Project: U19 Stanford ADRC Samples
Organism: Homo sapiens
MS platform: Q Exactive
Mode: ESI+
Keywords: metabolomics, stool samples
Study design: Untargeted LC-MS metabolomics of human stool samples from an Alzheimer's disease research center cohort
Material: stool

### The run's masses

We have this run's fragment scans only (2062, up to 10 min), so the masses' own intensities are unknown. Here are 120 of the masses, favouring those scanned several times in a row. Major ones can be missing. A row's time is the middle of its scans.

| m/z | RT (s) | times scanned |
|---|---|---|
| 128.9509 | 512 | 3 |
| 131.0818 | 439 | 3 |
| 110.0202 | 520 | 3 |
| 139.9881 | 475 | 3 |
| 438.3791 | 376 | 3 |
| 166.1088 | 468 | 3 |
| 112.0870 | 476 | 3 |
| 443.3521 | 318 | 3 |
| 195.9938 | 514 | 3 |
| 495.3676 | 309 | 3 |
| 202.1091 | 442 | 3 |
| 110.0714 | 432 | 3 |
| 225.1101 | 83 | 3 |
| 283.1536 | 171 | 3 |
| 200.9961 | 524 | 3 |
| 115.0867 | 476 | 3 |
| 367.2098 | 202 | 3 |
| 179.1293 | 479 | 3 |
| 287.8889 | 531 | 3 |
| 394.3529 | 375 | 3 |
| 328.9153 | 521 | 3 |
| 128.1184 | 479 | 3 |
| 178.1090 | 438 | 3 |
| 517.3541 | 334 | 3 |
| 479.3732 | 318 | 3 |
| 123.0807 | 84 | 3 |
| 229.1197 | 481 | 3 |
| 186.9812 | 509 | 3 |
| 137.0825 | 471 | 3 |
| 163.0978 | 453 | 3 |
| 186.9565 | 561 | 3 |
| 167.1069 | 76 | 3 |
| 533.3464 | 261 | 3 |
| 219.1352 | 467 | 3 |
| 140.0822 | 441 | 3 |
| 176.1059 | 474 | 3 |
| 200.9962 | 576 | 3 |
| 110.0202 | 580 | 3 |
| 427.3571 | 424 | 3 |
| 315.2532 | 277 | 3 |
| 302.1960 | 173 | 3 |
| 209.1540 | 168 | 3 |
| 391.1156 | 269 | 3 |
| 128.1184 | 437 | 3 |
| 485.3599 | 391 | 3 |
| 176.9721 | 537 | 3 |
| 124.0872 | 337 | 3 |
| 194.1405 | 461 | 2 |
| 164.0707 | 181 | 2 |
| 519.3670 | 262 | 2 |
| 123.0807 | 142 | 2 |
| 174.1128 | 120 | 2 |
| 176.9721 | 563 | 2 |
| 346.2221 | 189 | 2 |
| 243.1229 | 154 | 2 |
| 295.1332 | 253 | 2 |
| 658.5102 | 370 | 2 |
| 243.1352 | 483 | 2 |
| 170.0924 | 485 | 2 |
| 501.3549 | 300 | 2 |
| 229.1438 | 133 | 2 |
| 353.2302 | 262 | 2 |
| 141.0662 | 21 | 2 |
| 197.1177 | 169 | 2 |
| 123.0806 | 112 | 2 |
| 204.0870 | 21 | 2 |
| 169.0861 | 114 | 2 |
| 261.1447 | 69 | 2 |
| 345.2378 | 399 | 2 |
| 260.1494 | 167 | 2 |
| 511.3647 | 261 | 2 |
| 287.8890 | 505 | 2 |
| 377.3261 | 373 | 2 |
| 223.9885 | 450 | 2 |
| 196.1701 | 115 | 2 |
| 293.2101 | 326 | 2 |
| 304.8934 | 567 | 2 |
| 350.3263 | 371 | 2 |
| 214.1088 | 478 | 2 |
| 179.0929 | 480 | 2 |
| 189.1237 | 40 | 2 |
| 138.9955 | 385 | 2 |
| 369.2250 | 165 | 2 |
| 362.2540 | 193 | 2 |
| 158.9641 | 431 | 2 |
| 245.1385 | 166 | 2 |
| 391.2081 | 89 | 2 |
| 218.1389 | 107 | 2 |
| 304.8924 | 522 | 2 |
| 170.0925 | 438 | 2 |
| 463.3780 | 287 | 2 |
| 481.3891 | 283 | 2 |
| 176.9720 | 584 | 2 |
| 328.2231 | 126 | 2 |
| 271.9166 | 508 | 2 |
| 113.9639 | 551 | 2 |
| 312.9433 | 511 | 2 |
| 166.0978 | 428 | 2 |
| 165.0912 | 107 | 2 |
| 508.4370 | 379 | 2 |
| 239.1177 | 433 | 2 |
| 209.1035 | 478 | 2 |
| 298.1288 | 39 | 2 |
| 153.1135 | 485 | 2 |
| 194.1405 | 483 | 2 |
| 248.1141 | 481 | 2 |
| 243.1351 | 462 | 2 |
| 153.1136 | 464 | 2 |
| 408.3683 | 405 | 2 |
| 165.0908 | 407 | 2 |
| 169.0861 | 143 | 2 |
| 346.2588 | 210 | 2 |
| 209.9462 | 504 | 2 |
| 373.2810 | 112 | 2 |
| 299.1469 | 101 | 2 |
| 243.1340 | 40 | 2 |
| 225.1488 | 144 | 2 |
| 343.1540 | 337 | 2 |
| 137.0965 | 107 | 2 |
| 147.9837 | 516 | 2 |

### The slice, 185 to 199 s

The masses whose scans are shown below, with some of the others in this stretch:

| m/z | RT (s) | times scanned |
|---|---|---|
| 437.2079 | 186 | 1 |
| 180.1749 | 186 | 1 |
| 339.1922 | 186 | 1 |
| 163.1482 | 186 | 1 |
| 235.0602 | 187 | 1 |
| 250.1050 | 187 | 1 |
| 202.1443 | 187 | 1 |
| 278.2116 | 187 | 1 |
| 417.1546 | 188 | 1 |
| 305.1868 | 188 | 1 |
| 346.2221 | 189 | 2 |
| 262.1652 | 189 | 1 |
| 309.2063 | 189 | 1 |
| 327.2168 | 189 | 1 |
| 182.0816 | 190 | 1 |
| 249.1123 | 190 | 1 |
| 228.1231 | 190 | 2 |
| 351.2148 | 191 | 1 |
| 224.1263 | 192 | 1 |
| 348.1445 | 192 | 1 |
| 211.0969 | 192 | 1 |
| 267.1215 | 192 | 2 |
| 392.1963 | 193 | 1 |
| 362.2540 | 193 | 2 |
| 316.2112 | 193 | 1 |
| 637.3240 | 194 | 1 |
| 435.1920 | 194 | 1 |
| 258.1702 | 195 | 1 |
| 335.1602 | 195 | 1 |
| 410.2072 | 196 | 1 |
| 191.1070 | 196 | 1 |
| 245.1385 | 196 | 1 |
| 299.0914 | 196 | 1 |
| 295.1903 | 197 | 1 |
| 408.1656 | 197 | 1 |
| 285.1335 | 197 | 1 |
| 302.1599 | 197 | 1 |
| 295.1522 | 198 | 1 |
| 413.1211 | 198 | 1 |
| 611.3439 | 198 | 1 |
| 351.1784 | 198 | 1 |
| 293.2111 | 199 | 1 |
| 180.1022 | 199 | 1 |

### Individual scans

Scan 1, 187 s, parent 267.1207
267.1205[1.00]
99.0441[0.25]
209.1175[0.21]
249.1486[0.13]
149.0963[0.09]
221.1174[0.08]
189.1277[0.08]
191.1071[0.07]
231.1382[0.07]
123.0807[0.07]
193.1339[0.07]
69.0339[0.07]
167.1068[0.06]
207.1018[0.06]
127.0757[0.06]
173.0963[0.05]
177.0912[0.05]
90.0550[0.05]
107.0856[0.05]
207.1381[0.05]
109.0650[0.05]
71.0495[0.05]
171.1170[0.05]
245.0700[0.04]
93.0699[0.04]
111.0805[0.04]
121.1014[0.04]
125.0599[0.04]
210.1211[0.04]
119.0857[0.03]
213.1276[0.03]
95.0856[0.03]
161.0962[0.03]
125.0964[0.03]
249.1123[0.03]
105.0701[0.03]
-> Ion C12H20NaO5+, likely [M+Na]+ of C12H20O5; structure open.
Peak formulas, by exact mass: 69.0339 C4H5O+; 71.0495 C4H7O+; 93.0699 C7H9+; 95.0856 C7H11+; 99.0441 C5H7O2+; 105.0701 C8H9+; 107.0856 C8H11+; 109.0650 C7H9O+; 111.0805 C7H11O+; 119.0857 C9H11+; 121.1014 C9H13+; 123.0807 C8H11O+; 125.0599 C7H9O2+; 125.0964 C8H13O+; 127.0757 C7H11O2+; 149.0963 C10H13O+; 161.0962 C11H13O+; 167.1068 C10H15O2+; 173.0963 C12H13O+; 177.0912 C11H13O2+; 191.1071 C12H15O2+; 207.1018 C12H15O3+; 209.1175 C12H17O3+; 267.1205 C12H20NaO5+ (precursor)

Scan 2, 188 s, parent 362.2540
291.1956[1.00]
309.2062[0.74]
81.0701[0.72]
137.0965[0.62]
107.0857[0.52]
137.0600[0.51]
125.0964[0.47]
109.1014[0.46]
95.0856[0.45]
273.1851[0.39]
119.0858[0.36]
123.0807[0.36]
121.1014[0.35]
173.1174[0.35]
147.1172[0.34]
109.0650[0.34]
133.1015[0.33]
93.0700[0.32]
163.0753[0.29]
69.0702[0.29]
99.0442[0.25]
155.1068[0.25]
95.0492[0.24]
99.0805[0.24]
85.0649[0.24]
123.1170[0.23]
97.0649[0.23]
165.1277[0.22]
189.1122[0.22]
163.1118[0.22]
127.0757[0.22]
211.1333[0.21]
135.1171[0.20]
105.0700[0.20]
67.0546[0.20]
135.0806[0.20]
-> Ion formula C18H36NO6+; adduct and structure open.
Peak formulas, by exact mass: 67.0546 C5H7+; 69.0702 C5H9+; 81.0701 C6H9+; 85.0649 C5H9O+; 93.0700 C7H9+; 95.0492 C6H7O+; 95.0856 C7H11+; 97.0649 C6H9O+; 99.0442 C5H7O2+; 99.0805 C6H11O+; 105.0700 C8H9+; 107.0857 C8H11+; 109.0650 C7H9O+; 109.1014 C8H13+; 119.0858 C9H11+; 121.1014 C9H13+; 123.0807 C8H11O+; 123.1170 C9H15+; 125.0964 C8H13O+; 127.0757 C7H11O2+; 133.1015 C10H13+; 135.0806 C9H11O+; 135.1171 C10H15+; 137.0600 C8H9O2+; 137.0965 C9H13O+; 147.1172 C11H15+; 155.1068 C9H15O2+; 163.0753 C10H11O2+; 163.1118 C11H15O+; 165.1277 C11H17O+; 173.1174 C9H17O3+; 189.1122 C9H17O4+; 273.1851 C18H25O2+; 291.1956 C18H27O3+; 309.2062 C18H29O4+ (2 H2O + NH3 lost)

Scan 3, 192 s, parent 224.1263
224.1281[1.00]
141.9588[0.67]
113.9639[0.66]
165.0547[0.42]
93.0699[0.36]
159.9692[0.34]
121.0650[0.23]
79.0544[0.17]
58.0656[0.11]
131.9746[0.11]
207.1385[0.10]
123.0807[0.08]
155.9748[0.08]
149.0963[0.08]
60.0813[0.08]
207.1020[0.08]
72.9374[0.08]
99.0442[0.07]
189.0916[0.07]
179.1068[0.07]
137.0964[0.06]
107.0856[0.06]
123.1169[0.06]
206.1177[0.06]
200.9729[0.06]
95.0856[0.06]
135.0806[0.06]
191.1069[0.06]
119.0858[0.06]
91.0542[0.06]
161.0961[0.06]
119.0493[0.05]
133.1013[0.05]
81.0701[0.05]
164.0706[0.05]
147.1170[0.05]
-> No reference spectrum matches. No formula scored well. Low-mass fragments fit 133.1013 C10H13+, 123.1169 C9H15+, 107.0856 C8H11+, 99.0442 C5H7O2+, 95.0856 C7H11+, 93.0699 C7H9+, 91.0542 C7H7+, 81.0701 C6H9+, 60.0813 C3H10N+, 58.0656 C3H8N+.

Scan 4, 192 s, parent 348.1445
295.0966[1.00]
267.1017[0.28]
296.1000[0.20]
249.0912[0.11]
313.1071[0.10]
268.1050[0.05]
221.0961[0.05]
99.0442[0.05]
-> Ion C18H22NO6+, likely [M+NH4]+ of C18H18O6; structure open.
Chance of each structure for C18H18O6 [M+NH4]+: O=C(O)CCc1ccc(O)c(-c2cc(CCC(=O)O)ccc2O)c1, p=0.21; 2,2-bis(3-hydroxyphenyl)hexanedioic acid, O=C(O)CCCC(C(=O)O)(c1cccc(O)c1)c1cccc(O)c1, p=0.05; not listed, p=0.74
Peak formulas, by exact mass: 99.0442 C5H7O2+; 221.0961 C16H13O+; 249.0912 C17H13O2+; 267.1017 C17H15O3+; 295.0966 C18H15O4+ (2 H2O + NH3 lost); 313.1071 C18H17O5+ (H2O + NH3 lost)

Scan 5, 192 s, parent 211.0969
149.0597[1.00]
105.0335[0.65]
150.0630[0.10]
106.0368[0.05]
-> Tentatively 2-(2-Hydroxyethoxy)ethyl benzoate, O=C(OCCOCCO)c1ccccc1 or a related isomer (C11H14O4, [M+H]+).
Chance of each structure for C11H14O4 [M+H]+: 2-(2-Hydroxyethoxy)ethyl benzoate, O=C(OCCOCCO)c1ccccc1, p=0.44; not listed, p=0.56
Peak formulas, by exact mass: 105.0335 C7H5O+; 149.0597 C9H9O2+ (C2H6O2 lost)

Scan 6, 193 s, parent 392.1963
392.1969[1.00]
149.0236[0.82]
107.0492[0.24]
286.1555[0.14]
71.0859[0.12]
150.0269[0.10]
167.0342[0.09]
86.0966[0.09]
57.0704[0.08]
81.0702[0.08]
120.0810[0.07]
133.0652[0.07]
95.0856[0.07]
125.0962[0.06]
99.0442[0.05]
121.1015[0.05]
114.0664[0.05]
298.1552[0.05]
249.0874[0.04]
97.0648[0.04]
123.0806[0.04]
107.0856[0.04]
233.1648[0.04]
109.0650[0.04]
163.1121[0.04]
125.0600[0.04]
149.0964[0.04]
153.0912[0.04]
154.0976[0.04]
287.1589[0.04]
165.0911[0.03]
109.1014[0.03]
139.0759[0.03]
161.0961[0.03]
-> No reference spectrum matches. Tentative formulas, best first: C15H30N5O5S+ 0.22. Low-mass fragments fit 125.0962 C8H13O+, 123.0806 C8H11O+, 121.1015 C9H13+, 120.0810 C8H10N+, 114.0664 C4H8N3O+, 107.0856 C8H11+, 107.0492 C7H7O+, 99.0442 C5H7O2+, 97.0648 C6H9O+, 95.0856 C7H11+, 86.0966 C5H12N+, 81.0702 C6H9+, 71.0859 C5H11+, 57.0704 C4H9+.

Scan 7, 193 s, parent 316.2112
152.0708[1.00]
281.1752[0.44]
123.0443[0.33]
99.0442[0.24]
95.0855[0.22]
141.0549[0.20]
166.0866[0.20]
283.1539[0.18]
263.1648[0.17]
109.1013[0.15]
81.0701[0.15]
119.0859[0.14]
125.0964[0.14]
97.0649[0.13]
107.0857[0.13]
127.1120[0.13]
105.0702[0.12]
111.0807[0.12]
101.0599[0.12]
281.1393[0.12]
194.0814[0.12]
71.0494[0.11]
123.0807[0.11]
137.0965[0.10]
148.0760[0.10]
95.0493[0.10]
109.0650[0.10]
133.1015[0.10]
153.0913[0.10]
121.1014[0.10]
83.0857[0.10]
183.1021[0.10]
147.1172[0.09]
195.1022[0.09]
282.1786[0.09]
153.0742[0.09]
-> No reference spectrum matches. No formula scored well. Losses from the precursor: H2O + NH3 to 281.1752. Low-mass fragments fit 153.0913 C9H13O2+, 147.1172 C11H15+, 141.0549 C7H9O3+, 137.0965 C9H13O+, 133.1015 C10H13+, 127.1120 C8H15O+, 125.0964 C8H13O+, 123.0807 C8H11O+, 121.1014 C9H13+, 119.0859 C9H11+, 111.0807 C7H11O+, 109.1013 C8H13+, 109.0650 C7H9O+, 107.0857 C8H11+, 105.0702 C8H9+, 101.0599 C5H9O2+, 99.0442 C5H7O2+, 97.0649 C6H9O+, 95.0855 C7H11+, 95.0493 C6H7O+, 83.0857 C6H11+, 81.0701 C6H9+, 71.0494 C4H7O+.

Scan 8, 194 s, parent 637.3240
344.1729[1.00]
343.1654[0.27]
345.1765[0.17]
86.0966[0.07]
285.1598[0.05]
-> Ion C34H45N4O8+, likely [2M+H]+ of C17H22N2O4; structure open. Another ion of the same compound would help confirm this.
Peak formulas, by exact mass: 86.0966 C5H12N+; 285.1598 C17H21N2O2+; 343.1654 C19H23N2O4+; 344.1729 C19H24N2O4+•

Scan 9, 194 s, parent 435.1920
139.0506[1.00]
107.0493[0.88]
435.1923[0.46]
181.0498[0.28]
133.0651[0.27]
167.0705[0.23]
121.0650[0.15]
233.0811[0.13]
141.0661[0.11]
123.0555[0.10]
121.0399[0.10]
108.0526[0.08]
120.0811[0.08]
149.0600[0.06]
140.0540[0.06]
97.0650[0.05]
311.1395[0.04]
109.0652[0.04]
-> Best ion formula, uncertain: C25H27N2O5+. Another ion of the same compound would help confirm this.
Peak formulas, by exact mass: 97.0650 C6H9O+; 107.0493 C7H7O+; 109.0652 C7H9O+; 120.0811 C8H10N+; 121.0399 C6H5N2O+; 121.0650 C8H9O+; 123.0555 C6H7N2O+; 133.0651 C9H9O+; 139.0506 C6H7N2O2+; 141.0661 C6H9N2O2+; 149.0600 C9H9O2+; 167.0705 C9H11O3+; 181.0498 C9H9O4+; 233.0811 C13H13O4+; 311.1395 C18H19N2O3+; 435.1923 C25H27N2O5+ (precursor)

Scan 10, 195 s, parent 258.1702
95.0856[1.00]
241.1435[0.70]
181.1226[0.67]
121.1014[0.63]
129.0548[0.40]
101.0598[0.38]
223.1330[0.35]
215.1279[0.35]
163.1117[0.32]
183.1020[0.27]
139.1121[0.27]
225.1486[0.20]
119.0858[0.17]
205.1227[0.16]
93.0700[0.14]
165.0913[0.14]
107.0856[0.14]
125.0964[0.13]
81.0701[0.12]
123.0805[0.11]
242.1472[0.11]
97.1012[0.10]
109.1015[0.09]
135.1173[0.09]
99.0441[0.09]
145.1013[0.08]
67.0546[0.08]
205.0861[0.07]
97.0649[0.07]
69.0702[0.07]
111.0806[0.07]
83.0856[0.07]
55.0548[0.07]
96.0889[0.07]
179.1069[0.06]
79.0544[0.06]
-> Ion formula C13H24NO4+; adduct and structure open.
Peak formulas, by exact mass: 55.0548 C4H7+; 67.0546 C5H7+; 69.0702 C5H9+; 79.0544 C6H7+; 81.0701 C6H9+; 83.0856 C6H11+; 93.0700 C7H9+; 95.0856 C7H11+; 97.0649 C6H9O+; 97.1012 C7H13+; 99.0441 C5H7O2+; 101.0598 C5H9O2+; 107.0856 C8H11+; 109.1015 C8H13+; 111.0806 C7H11O+; 119.0858 C9H11+; 121.1014 C9H13+; 123.0805 C8H11O+; 125.0964 C8H13O+; 129.0548 C6H9O3+; 135.1173 C10H15+; 139.1121 C9H15O+; 145.1013 C11H13+; 163.1117 C11H15O+; 165.0913 C10H13O2+; 179.1069 C11H15O2+; 181.1226 C11H17O2+ (C2H7NO2 lost); 183.1020 C10H15O3+ (C3H9NO lost); 205.1227 C13H17O2+ (2 H2O + NH3 lost); 215.1279 C11H19O4+ (C2H5N lost); 223.1330 C13H19O3+ (H2O + NH3 lost); 241.1435 C13H21O4+ (NH3 lost)

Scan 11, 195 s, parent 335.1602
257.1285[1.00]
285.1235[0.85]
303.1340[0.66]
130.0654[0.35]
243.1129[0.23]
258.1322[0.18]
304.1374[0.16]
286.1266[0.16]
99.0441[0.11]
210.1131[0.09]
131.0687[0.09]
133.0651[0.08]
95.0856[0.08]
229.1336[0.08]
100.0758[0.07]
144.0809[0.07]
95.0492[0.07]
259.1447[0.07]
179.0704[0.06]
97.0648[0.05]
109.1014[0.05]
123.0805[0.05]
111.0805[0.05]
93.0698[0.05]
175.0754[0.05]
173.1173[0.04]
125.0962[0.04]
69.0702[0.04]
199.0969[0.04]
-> Ion C17H23N2O5+, likely [M+H]+ of C17H22N2O5; structure open.
Peak formulas, by exact mass: 69.0702 C5H9+; 93.0698 C7H9+; 95.0492 C6H7O+; 95.0856 C7H11+; 97.0648 C6H9O+; 99.0441 C5H7O2+; 100.0758 C5H10NO+; 109.1014 C8H13+; 111.0805 C7H11O+; 123.0805 C8H11O+; 125.0962 C8H13O+; 130.0654 C9H8N+; 133.0651 C9H9O+; 144.0809 C10H10N+; 173.1173 C9H17O3+; 175.0754 C11H11O2+; 179.0704 C10H11O3+; 199.0969 C10H15O4+; 210.1131 C11H16NO3+; 229.1336 C14H17N2O+; 243.1129 C14H15N2O2+ (C3H8O3 lost); 257.1285 C15H17N2O2+ (C2H6O3 lost); 259.1447 C15H19N2O2+ (C2H4O3 lost); 285.1235 C16H17N2O3+; 303.1340 C16H19N2O4+ (CH4O lost)

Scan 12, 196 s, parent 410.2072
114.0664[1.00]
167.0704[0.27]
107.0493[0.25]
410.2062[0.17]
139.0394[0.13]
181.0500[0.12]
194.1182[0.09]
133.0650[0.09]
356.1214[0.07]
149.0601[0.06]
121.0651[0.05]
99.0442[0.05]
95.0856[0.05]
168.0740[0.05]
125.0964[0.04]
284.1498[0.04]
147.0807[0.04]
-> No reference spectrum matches. Tentative formulas, best first: C23H28N3O4+ 0.58. If right, neutral C23H27N3O4, [M+H]+. Assuming C23H28N3O4+: assigned ions: 194.1182 C11H16NO2+, 181.0500 C9H9O4+, 167.0704 C9H11O3+, 149.0601 C9H9O2+, 147.0807 C10H11O+, 139.0394 C7H7O3+, 133.0650 C9H9O+, 125.0964 C8H13O+, 121.0651 C8H9O+, 114.0664 C4H8N3O+, 107.0493 C7H7O+, 99.0442 C5H7O2+, 95.0856 C7H11+.

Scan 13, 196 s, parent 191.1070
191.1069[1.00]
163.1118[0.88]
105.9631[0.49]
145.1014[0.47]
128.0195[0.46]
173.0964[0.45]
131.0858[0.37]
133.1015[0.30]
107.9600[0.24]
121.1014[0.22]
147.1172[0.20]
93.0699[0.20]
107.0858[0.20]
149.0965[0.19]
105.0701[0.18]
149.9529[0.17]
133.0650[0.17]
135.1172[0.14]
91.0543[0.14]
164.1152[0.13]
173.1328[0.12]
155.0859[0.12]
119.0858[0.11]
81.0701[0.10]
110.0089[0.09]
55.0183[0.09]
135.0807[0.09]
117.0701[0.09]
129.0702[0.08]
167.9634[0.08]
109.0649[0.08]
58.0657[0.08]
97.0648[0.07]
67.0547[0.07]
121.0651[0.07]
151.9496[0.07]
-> Ion formula C12H15O2+; adduct and structure open.
Peak formulas, by exact mass: 55.0183 C3H3O+; 67.0547 C5H7+; 81.0701 C6H9+; 91.0543 C7H7+; 93.0699 C7H9+ (C5H6O2 lost); 97.0648 C6H9O+ (C6H6O lost); 105.0701 C8H9+ (C4H6O2 lost); 107.0858 C8H11+ (C4H4O2 lost); 109.0649 C7H9O+ (C5H6O lost); 117.0701 C9H9+ (C3H6O2 lost); 119.0858 C9H11+ (C3H4O2 lost); 121.0651 C8H9O+ (C4H6O lost); 121.1014 C9H13+ (C3H2O2 lost); 129.0702 C10H9+ (C2H6O2 lost); 131.0858 C10H11+ (C2H4O2 lost); 133.0650 C9H9O+ (C3H6O lost); 133.1015 C10H13+ (C2H2O2 lost); 135.0807 C9H11O+ (C3H4O lost); 135.1172 C10H15+ (C2O2 lost); 145.1014 C11H13+ (CH2O2 lost); 147.1172 C11H15+ (CO2 lost); 149.0965 C10H13O+ (C2H2O lost); 155.0859 C12H11+ (2 H2O lost); 163.1118 C11H15O+ (CO lost); 173.0964 C12H13O+ (H2O lost); 191.1069 C12H15O2+ (precursor)

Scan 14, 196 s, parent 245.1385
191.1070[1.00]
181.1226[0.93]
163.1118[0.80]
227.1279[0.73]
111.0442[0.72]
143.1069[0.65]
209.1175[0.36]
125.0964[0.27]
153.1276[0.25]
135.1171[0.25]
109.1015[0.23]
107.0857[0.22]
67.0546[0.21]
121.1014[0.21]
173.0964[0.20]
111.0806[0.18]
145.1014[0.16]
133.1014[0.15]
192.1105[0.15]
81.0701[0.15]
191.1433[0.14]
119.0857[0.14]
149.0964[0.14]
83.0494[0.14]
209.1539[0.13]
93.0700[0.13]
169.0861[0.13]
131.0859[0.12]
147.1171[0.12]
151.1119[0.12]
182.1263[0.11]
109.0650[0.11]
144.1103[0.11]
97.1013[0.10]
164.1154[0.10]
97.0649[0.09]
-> Ion C12H21O5+, likely [M+H]+ of C12H20O5; structure open.
Chance of each structure for C12H20O5 [M+H]+: 4-Oxododecanedioic acid, O=C(O)CCCCCCCC(=O)CCC(=O)O, p=0.18; not listed, p=0.82
Peak formulas, by exact mass: 67.0546 C5H7+; 81.0701 C6H9+; 83.0494 C5H7O+; 93.0700 C7H9+; 97.0649 C6H9O+; 97.1013 C7H13+; 107.0857 C8H11+; 109.0650 C7H9O+; 109.1015 C8H13+; 111.0442 C6H7O2+; 111.0806 C7H11O+; 119.0857 C9H11+; 121.1014 C9H13+; 125.0964 C8H13O+; 131.0859 C10H11+; 133.1014 C10H13+; 135.1171 C10H15+; 143.1069 C8H15O2+; 145.1014 C11H13+; 147.1171 C11H15+; 149.0964 C10H13O+; 151.1119 C10H15O+ (C2H6O4 lost); 153.1276 C10H17O+ (C2H4O4 lost); 163.1118 C11H15O+; 169.0861 C9H13O3+ (C3H8O2 lost); 173.0964 C12H13O+; 181.1226 C11H17O2+ (CH2O2 + H2O lost); 191.1070 C12H15O2+ (3 H2O lost); 209.1175 C12H17O3+ (2 H2O lost); 227.1279 C12H19O4+ (H2O lost)

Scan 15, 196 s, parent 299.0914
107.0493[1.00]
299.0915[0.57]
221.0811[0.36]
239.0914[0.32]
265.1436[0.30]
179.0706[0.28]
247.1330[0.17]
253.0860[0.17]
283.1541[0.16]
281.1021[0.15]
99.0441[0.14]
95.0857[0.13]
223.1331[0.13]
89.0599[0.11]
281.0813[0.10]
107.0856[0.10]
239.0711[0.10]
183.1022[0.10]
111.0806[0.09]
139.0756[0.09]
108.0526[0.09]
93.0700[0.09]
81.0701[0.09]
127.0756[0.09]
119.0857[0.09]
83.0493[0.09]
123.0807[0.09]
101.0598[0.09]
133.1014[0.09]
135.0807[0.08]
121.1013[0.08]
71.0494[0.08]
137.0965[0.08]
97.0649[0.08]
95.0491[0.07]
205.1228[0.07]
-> Ion formula C17H15O5+; adduct and structure open.

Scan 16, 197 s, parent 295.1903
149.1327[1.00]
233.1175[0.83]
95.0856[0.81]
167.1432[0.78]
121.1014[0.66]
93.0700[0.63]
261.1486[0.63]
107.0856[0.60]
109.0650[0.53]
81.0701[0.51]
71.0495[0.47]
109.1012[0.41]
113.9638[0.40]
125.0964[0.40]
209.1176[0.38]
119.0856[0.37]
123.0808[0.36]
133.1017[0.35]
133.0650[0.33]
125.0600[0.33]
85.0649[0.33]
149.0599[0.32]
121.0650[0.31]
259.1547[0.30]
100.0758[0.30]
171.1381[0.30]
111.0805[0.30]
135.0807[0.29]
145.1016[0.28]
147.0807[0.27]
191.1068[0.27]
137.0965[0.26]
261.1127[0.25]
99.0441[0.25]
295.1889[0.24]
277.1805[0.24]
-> Ion C17H27O4+, likely [M+H]+ of C17H26O4; structure open.
Chance of each structure for C17H26O4 [M+H]+: Phytuberin, CC(=O)OC(C)(C)C1CCC2(C)COC3(C)C=COC23C1, p=0.13; CC(=O)OC(C)(C)C1CCC2(C)OCC3(C)C=COC32C1, p=0.03; not listed, p=0.84
Peak formulas, by exact mass: 71.0495 C4H7O+; 81.0701 C6H9+; 85.0649 C5H9O+; 93.0700 C7H9+; 95.0856 C7H11+; 99.0441 C5H7O2+; 107.0856 C8H11+; 109.0650 C7H9O+; 109.1012 C8H13+; 111.0805 C7H11O+; 119.0856 C9H11+; 121.0650 C8H9O+; 121.1014 C9H13+; 123.0808 C8H11O+; 125.0600 C7H9O2+; 125.0964 C8H13O+; 133.0650 C9H9O+; 133.1017 C10H13+; 135.0807 C9H11O+; 137.0965 C9H13O+; 145.1016 C11H13+; 147.0807 C10H11O+; 149.0599 C9H9O2+; 149.1327 C11H17+; 167.1432 C11H19O+; 171.1381 C10H19O2+; 191.1068 C12H15O2+; 209.1176 C12H17O3+ (C5H10O lost); 233.1175 C14H17O3+; 261.1486 C16H21O3+; 277.1805 C17H25O3+ (H2O lost); 295.1889 C17H27O4+ (precursor)

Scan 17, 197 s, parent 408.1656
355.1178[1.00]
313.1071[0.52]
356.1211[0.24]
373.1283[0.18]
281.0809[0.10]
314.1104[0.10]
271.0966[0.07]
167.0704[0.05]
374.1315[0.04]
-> [M+NH4]+ of C20H22O8; best candidate, uncertain: COc1cc(CCC(=O)O)cc(-c2cc(CCC(=O)O)cc(OC)c2O)c1O. Likely class: Phenylpropanoic acids.
Chance of each structure for C20H22O8 [M+NH4]+: COc1cc(CCC(=O)O)cc(-c2cc(CCC(=O)O)cc(OC)c2O)c1O, p=0.64; not listed, p=0.36
Peak formulas, by exact mass: 167.0704 C9H11O3+; 271.0966 C16H15O4+; 281.0809 C17H13O4+; 313.1071 C18H17O5+; 355.1178 C20H19O6+ (2 H2O + NH3 lost); 373.1283 C20H21O7+ (H2O + NH3 lost)

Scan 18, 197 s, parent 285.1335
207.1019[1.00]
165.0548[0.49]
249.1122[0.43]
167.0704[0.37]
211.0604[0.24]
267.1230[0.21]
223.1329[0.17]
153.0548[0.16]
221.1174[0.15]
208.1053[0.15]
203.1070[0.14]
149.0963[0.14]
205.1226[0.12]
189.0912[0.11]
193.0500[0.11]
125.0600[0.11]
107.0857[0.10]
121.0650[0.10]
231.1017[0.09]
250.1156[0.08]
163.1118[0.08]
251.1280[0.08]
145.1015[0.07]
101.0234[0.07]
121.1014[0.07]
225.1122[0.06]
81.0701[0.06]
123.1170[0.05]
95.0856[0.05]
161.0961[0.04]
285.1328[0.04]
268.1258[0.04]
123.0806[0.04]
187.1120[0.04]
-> Ion C14H21O6+, likely [M+H]+ of C14H20O6; structure open.
Chance of each structure for C14H20O6 [M+H]+: Cc1c(CCCC(C)O)oc(CCC(=O)O)c1C(=O)O, p=0.21; not listed, p=0.79
Peak formulas, by exact mass: 81.0701 C6H9+; 95.0856 C7H11+; 101.0234 C4H5O3+; 107.0857 C8H11+; 121.0650 C8H9O+; 121.1014 C9H13+; 123.0806 C8H11O+; 123.1170 C9H15+; 125.0600 C7H9O2+; 145.1015 C11H13+; 149.0963 C10H13O+; 153.0548 C8H9O3+; 161.0961 C11H13O+; 163.1118 C11H15O+; 165.0548 C9H9O3+; 167.0704 C9H11O3+; 187.1120 C13H15O+; 189.0912 C12H13O2+; 203.1070 C13H15O2+; 205.1226 C13H17O2+ (CH4O4 lost); 207.1019 C12H15O3+ (C2H6O3 lost); 211.0604 C10H11O5+ (C4H10O lost); 221.1174 C13H17O3+ (CH2O2 + H2O lost); 223.1329 C13H19O3+ (CH2O3 lost); 225.1122 C12H17O4+ (C2H4O2 lost); 231.1017 C14H15O3+ (3 H2O lost); 249.1122 C14H17O4+ (2 H2O lost); 267.1230 C14H19O5+ (H2O lost); 285.1328 C14H21O6+ (precursor)

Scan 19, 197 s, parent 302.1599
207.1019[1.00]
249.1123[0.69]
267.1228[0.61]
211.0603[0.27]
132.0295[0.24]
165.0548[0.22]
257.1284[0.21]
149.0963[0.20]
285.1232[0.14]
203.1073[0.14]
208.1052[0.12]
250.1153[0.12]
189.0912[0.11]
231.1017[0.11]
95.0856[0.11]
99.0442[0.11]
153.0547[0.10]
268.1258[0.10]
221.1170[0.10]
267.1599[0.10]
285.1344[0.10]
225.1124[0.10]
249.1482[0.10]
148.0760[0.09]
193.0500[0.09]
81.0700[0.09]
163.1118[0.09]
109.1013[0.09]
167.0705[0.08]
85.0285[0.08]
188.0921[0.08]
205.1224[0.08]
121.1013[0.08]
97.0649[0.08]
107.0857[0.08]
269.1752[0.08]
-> Appears at about the same time as scan 18, and the two masses fit one molecule, C14H20O6, as [M+H]+ there and [M+NH4]+ here. That would make the ion C14H24NO6+.
Peak formulas, by exact mass: 81.0700 C6H9+; 85.0285 C4H5O2+; 95.0856 C7H11+; 97.0649 C6H9O+; 99.0442 C5H7O2+; 107.0857 C8H11+; 109.1013 C8H13+; 121.1013 C9H13+; 149.0963 C10H13O+; 153.0547 C8H9O3+; 163.1118 C11H15O+; 165.0548 C9H9O3+; 167.0705 C9H11O3+; 188.0921 C8H14NO4+; 189.0912 C12H13O2+; 203.1073 C13H15O2+; 205.1224 C13H17O2+; 207.1019 C12H15O3+; 221.1170 C13H17O3+; 225.1124 C12H17O4+ (C2H7NO2 lost); 231.1017 C14H15O3+; 249.1123 C14H17O4+ (2 H2O + NH3 lost); 267.1228 C14H19O5+ (H2O + NH3 lost); 285.1344 C14H21O6+ (NH3 lost)

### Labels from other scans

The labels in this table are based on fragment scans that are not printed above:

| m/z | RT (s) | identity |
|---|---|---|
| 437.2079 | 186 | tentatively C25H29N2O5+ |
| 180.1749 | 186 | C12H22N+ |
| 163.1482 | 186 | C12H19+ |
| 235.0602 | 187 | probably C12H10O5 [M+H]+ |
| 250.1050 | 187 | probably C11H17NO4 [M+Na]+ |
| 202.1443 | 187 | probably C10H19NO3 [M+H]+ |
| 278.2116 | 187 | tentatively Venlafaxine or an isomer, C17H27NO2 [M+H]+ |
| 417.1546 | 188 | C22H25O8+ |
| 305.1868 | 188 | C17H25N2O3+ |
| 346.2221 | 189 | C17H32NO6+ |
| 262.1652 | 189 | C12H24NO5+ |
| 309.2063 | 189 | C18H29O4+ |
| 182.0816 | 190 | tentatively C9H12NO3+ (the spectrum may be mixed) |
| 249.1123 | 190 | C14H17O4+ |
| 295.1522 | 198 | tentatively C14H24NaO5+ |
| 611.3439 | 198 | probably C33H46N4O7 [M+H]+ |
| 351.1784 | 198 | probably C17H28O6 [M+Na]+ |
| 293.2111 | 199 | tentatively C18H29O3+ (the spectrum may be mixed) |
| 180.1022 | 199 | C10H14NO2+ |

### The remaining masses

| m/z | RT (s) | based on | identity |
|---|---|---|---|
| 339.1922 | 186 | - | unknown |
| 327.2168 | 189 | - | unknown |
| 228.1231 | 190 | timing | probably [M+NH4]+ of the molecule that gives 211.0969 (tentatively 2-(2-Hydroxyethoxy)ethyl benzoate or an isomer), usually a lab contaminant |
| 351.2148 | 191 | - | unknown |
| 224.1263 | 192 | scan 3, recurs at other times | unknown (perhaps background, or a peak's tail) |
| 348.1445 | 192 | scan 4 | probably C18H18O6 [M+NH4]+ |
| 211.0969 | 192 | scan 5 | tentatively 2-(2-Hydroxyethoxy)ethyl benzoate or an isomer, C11H14O4 [M+H]+, usually a lab contaminant |
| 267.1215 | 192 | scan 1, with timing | probably [M+Na]+ of the molecule that gives 245.1385 (C12H20O5) |
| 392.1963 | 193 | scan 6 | unknown |
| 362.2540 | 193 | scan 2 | C18H36NO6+ |
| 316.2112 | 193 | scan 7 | unknown |
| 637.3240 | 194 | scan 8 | probably C17H22N2O4 [2M+H]+ |
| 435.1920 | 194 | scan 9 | tentatively C25H27N2O5+ |
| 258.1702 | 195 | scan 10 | C13H24NO4+ |
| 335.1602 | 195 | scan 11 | probably C17H22N2O5 [M+H]+ |
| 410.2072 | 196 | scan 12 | unknown |
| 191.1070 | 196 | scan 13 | C12H15O2+ |
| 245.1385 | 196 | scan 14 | probably C12H20O5 [M+H]+ |
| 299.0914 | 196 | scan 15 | probably C17H15O5+ |
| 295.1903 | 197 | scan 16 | probably C17H26O4 [M+H]+ |
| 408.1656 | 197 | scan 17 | tentatively COc1cc(CCC(=O)O)cc(-c2cc(CCC(=O)O)cc(OC)c2O)c1O, C20H22O8 [M+NH4]+ |
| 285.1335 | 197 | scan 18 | probably C14H20O6 [M+H]+ |
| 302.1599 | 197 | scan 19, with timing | probably [M+NH4]+ of the molecule that gives 285.1335 (C14H20O6) |
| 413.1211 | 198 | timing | probably [M+Na]+ of the molecule that gives 408.1656 (C20H22O8) |

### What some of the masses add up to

- At 192 s, 2 masses probably come from one molecule, tentatively 2-(2-Hydroxyethoxy)ethyl benzoate or an isomer (C11H14O4), usually a lab contaminant: 211.0969 [M+H]+ and 228.1231 [M+NH4]+.
- At 196 s, 2 masses probably come from one molecule, C12H20O5: 245.1385 [M+H]+ and 267.1215 [M+Na]+.
- At 197 s, 2 masses probably come from one molecule, tentatively COc1cc(CCC(=O)O)cc(-c2cc(CCC(=O)O)cc(OC)c2O)c1O (C20H22O8): 408.1656 [M+NH4]+ and 413.1211 [M+Na]+.
- At 197 s, 2 masses probably come from one molecule, C14H20O6: 285.1335 [M+H]+ and 302.1599 [M+NH4]+.